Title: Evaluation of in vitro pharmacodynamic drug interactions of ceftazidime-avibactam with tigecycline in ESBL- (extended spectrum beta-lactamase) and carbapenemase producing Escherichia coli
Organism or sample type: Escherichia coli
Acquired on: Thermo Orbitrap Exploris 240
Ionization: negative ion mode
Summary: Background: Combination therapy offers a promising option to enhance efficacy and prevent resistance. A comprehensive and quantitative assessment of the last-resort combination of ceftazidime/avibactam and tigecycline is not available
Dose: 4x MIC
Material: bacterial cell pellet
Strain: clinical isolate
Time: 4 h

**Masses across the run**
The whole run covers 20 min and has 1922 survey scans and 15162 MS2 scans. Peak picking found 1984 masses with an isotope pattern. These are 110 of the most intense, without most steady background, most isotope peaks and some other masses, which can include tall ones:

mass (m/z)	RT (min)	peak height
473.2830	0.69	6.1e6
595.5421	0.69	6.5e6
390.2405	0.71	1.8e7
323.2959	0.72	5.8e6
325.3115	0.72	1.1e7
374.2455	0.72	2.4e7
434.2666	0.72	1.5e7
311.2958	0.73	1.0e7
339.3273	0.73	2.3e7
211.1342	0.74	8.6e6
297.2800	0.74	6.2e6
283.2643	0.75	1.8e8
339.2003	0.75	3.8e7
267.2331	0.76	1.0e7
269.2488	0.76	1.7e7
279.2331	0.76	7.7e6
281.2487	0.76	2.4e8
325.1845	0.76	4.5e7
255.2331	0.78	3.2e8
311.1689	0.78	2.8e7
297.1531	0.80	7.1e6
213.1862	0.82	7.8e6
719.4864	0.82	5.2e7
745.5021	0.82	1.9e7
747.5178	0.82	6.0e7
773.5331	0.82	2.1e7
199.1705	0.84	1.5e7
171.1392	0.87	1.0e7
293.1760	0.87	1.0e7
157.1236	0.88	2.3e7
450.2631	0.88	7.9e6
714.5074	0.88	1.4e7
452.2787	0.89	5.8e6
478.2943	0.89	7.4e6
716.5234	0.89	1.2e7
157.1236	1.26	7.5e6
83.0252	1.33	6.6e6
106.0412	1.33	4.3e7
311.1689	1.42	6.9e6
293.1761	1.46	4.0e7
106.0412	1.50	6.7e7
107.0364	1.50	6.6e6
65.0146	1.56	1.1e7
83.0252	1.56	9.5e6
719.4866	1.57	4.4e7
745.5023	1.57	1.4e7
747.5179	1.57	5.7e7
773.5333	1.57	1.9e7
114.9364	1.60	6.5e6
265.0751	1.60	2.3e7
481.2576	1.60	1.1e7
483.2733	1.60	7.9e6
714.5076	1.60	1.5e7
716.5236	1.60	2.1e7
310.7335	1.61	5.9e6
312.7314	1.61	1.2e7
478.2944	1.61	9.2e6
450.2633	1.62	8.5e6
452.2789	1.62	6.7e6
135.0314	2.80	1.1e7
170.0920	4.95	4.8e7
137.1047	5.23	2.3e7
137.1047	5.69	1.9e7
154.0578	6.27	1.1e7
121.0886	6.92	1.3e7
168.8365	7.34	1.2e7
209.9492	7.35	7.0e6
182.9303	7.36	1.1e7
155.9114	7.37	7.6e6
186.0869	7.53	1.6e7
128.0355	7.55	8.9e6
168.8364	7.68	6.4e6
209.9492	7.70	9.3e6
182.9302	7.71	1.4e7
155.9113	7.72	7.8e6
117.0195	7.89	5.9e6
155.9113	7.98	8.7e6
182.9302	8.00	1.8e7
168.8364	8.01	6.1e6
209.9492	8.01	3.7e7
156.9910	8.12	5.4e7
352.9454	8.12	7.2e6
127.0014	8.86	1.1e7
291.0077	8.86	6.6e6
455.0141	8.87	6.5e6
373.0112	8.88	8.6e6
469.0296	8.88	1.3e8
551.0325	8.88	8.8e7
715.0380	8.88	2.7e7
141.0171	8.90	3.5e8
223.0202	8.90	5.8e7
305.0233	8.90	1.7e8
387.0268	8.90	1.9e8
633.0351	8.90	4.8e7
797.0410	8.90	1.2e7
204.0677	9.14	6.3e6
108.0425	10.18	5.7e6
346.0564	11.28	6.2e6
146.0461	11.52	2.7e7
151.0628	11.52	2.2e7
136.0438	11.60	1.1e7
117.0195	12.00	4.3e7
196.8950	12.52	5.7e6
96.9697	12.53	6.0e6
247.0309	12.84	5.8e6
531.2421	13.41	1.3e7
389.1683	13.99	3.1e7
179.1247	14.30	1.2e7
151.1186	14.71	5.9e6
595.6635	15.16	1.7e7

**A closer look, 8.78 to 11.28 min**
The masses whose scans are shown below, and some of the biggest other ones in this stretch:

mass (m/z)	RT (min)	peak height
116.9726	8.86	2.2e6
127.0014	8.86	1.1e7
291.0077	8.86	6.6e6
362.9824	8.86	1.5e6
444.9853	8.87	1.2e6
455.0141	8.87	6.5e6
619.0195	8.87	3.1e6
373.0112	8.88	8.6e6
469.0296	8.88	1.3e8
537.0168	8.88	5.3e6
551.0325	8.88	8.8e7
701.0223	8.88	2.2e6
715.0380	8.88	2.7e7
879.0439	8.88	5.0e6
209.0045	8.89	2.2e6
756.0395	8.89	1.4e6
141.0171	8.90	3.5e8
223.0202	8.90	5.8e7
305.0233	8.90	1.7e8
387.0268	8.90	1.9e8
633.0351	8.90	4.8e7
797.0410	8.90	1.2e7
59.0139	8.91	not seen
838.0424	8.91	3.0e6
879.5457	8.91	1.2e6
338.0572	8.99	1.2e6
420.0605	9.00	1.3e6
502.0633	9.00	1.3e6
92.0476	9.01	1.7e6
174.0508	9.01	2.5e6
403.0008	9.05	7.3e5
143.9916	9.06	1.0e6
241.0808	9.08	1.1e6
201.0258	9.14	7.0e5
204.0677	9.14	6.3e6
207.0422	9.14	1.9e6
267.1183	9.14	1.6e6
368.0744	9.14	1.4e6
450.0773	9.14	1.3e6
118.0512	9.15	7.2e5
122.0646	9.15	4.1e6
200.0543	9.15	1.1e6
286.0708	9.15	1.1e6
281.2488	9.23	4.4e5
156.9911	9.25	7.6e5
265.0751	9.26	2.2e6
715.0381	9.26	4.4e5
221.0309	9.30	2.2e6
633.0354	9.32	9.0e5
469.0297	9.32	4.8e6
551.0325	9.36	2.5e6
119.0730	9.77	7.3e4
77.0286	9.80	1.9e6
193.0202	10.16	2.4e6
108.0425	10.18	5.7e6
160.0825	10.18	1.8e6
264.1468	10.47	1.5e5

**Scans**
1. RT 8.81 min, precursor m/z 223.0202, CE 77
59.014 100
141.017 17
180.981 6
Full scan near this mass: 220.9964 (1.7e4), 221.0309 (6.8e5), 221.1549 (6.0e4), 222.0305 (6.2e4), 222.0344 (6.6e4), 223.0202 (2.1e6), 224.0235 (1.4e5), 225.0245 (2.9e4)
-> Reads as salt cluster ion (C6H9O6Na2-). Confidence 0.97.

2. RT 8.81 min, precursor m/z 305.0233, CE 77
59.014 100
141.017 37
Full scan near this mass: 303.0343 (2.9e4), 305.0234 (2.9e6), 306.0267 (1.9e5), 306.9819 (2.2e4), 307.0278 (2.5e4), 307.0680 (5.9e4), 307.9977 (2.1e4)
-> Reads as salt cluster ion (C8H12O8Na3-). Confidence 0.97.

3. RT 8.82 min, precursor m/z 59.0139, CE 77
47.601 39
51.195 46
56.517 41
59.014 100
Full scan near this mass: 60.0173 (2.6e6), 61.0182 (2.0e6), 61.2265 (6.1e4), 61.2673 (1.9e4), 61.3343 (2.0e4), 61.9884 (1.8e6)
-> Ion formula C2H3O2-; adduct and structure open. This scan alone may not settle the call. Much of the strong signal is not assigned to this ion.

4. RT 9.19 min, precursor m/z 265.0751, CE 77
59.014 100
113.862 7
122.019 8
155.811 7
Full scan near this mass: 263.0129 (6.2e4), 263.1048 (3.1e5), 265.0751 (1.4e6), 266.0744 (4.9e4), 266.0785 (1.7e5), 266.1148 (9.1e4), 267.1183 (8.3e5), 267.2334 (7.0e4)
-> Best ion formula, uncertain: C10H17O6S-. This scan alone may not settle the call. Confidence 0.89.
Fragment ions:
- 59.014: C2H3O2-

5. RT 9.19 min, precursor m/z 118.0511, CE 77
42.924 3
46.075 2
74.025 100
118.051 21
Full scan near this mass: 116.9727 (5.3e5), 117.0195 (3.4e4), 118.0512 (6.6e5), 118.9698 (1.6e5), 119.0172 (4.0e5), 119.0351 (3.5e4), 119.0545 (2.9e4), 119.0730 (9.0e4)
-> Ion C4H8NO3-, likely [M-H]- of C4H9NO3; structure open. Confidence 0.98.
Fragment ions:
- 118.051: C4H8NO3- (precursor)
- 74.025: C2H4NO2-
Possible structures for C4H9NO3 [M-H]- (probability):
- threonine, CC(O)C(N)C(=O)O (0.36)
- O-methylserine, COCC(N)C(=O)O (0.05)
- other (0.59)

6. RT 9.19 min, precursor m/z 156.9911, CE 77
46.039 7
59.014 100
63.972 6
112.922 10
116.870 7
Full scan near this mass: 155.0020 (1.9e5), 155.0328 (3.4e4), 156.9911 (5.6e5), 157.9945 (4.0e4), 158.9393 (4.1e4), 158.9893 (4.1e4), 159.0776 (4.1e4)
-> Precursor loses H3PO4 to 59.014.

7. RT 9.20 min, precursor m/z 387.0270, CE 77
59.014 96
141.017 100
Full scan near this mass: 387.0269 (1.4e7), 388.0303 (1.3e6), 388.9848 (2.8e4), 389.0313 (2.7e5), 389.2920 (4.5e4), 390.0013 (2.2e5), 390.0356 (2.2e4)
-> Reads as salt cluster ion (C10H15O10Na4-). Confidence 0.86.

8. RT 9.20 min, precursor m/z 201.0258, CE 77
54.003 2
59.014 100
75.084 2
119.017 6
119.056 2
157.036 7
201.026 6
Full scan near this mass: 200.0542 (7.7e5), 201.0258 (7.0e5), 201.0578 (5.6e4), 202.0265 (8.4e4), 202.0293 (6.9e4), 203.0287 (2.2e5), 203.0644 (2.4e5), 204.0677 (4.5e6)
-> Ranked ion formulas (unconfirmed): C5H13O4S2- 0.28.

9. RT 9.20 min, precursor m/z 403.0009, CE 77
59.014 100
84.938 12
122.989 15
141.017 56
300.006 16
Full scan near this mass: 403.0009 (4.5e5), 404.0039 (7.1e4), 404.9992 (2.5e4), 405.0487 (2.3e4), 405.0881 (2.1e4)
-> Reads as salt cluster ion (C8H15O12PNa3-). This scan alone may not settle the call. Confidence 0.92.

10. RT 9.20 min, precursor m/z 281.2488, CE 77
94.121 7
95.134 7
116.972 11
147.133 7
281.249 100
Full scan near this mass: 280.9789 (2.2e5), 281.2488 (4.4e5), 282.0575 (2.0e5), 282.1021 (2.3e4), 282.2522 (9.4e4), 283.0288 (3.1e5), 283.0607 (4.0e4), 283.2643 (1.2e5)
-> Ion formula C18H33O2-; adduct and structure open.

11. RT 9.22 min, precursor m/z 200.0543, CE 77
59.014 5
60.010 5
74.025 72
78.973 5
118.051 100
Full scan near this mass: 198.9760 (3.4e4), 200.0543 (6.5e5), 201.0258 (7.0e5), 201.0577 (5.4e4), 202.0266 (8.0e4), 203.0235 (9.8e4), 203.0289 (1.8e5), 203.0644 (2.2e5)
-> Elutes with scan 5, and together they fit one molecule, C4H9NO3, as [M-H]- there and [M-H+CH3COONa]- here. From this scan alone: No annotation.

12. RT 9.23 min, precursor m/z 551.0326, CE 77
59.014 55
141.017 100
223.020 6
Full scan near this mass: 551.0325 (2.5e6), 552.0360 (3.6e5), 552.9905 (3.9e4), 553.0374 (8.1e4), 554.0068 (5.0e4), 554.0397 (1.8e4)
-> Reads as salt cluster ion (C14H21O14Na6-). Confidence 0.94.

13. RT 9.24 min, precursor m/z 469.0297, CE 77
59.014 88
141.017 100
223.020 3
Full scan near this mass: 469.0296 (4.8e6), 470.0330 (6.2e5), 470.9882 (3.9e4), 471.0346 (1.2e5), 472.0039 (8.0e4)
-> Reads as salt cluster ion (C12H18O12Na5-). Confidence 0.92.

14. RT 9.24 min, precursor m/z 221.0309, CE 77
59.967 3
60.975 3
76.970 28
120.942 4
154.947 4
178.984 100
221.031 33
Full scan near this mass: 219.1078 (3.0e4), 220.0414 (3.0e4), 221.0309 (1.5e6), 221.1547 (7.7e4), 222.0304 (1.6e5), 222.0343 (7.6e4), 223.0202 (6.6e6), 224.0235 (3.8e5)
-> Likely inorganic or metal-containing ion. Confidence 0.80.

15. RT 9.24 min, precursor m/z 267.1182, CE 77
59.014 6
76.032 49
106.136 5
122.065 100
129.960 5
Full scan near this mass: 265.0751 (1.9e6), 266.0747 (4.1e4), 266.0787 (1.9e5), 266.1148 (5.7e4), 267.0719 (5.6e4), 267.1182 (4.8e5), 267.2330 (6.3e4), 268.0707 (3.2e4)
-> Ranked ion formulas (unconfirmed): C13H19N2O2S- 0.10.

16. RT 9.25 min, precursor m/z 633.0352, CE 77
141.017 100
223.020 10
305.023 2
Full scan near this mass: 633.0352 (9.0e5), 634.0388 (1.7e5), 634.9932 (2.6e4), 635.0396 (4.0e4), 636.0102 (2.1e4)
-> Reads as salt cluster ion (C16H24O16Na7-). Confidence 0.73.

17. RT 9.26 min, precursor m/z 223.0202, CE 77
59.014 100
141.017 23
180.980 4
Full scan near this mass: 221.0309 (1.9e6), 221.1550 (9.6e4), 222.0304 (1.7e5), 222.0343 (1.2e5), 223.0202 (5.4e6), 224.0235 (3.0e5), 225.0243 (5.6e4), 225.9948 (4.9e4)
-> Reads as salt cluster ion (C6H9O6Na2-). Confidence 0.97.

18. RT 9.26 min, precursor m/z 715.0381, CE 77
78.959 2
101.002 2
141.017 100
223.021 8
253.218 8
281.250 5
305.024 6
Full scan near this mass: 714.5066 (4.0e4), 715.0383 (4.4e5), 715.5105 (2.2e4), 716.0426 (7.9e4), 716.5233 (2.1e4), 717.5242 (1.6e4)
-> Reads as salt cluster ion (C18H27O18Na8-). Confidence 0.65.

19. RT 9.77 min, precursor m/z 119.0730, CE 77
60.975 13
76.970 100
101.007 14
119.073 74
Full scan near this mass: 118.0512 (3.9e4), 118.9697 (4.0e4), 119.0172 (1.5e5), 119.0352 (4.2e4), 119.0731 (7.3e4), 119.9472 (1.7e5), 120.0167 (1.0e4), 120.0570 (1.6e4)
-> Likely inorganic or metal-containing ion. Confidence 0.80. The spectrum may be mixed.

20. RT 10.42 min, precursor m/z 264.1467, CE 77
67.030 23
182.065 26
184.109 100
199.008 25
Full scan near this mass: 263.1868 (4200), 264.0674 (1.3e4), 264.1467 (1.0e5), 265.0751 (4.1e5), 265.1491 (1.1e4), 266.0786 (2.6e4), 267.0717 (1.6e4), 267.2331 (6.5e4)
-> Ion C12H18N5O2-, likely [M-H]- of C12H19N5O2; structure open. Confidence 0.96.
Fragment ions:
- 184.109: C8H14N3O2-
- 67.030: C3H3N2-

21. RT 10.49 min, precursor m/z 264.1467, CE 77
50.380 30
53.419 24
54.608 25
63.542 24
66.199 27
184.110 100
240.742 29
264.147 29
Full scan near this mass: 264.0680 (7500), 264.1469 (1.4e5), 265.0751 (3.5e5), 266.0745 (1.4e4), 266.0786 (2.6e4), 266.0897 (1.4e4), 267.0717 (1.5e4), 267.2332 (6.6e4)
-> Ion formula C12H18N5O2-; adduct and structure open. This scan alone may not settle the call. Much of the strong signal is not assigned to this ion.

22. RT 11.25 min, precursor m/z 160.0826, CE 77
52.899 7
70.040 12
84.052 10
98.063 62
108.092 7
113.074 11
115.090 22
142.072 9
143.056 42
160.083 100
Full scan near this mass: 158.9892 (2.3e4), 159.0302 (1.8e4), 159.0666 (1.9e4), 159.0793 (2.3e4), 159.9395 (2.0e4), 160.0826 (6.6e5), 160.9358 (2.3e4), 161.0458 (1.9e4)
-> Precursor loses NH3 to 143.056, H2O to 142.072.

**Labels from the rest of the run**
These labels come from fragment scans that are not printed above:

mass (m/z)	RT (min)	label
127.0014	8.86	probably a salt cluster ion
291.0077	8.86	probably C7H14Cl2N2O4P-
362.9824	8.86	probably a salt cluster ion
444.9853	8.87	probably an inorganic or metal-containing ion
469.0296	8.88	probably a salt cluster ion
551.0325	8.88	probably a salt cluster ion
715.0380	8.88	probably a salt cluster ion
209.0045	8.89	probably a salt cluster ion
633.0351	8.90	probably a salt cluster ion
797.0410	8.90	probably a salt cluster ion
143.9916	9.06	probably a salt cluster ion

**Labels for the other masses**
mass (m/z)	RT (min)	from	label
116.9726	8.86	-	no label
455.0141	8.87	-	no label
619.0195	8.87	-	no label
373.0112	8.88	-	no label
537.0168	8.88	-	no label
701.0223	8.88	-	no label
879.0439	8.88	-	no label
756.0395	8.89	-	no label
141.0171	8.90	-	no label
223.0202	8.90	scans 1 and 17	probably a salt cluster ion
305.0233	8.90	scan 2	probably a salt cluster ion
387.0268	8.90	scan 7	probably a salt cluster ion
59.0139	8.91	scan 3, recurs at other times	probably C2H3O2- (the spectrum may be mixed) (not in the survey scan, so doubtful) (perhaps background, or a peak's tail)
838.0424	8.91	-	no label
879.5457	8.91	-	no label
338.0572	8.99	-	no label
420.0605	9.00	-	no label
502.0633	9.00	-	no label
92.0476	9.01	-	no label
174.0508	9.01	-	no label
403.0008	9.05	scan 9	probably a salt cluster ion
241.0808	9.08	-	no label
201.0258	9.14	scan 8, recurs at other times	no label (perhaps background, or a peak's tail)
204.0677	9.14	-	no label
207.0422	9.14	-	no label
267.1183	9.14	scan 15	no label
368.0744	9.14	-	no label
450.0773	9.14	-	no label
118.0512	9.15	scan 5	probably C4H9NO3 [M-H]-
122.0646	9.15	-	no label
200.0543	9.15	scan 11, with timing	probably [M-H+CH3COONa]- of the molecule that gives 118.0512 (C4H9NO3)
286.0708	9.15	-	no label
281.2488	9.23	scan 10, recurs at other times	probably C18H33O2- (perhaps background, or a peak's tail)
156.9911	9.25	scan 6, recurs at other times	no label (perhaps background, or a peak's tail)
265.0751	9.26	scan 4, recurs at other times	tentatively C10H17O6S- (perhaps background, or a peak's tail)
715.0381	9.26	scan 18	probably a salt cluster ion
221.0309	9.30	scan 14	probably an inorganic or metal-containing ion
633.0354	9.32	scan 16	probably a salt cluster ion
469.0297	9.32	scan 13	probably a salt cluster ion
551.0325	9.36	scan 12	probably a salt cluster ion
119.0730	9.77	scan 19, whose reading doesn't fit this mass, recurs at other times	no label (perhaps background, or a peak's tail)
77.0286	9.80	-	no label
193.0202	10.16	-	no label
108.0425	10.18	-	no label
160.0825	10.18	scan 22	no label
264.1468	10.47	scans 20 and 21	probably C12H19N5O2 [M-H]-

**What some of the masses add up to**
- At 9.15 min, 2 masses probably come from one molecule, C4H9NO3: 118.0512 [M-H]- and 200.0543 [M-H+CH3COONa]-.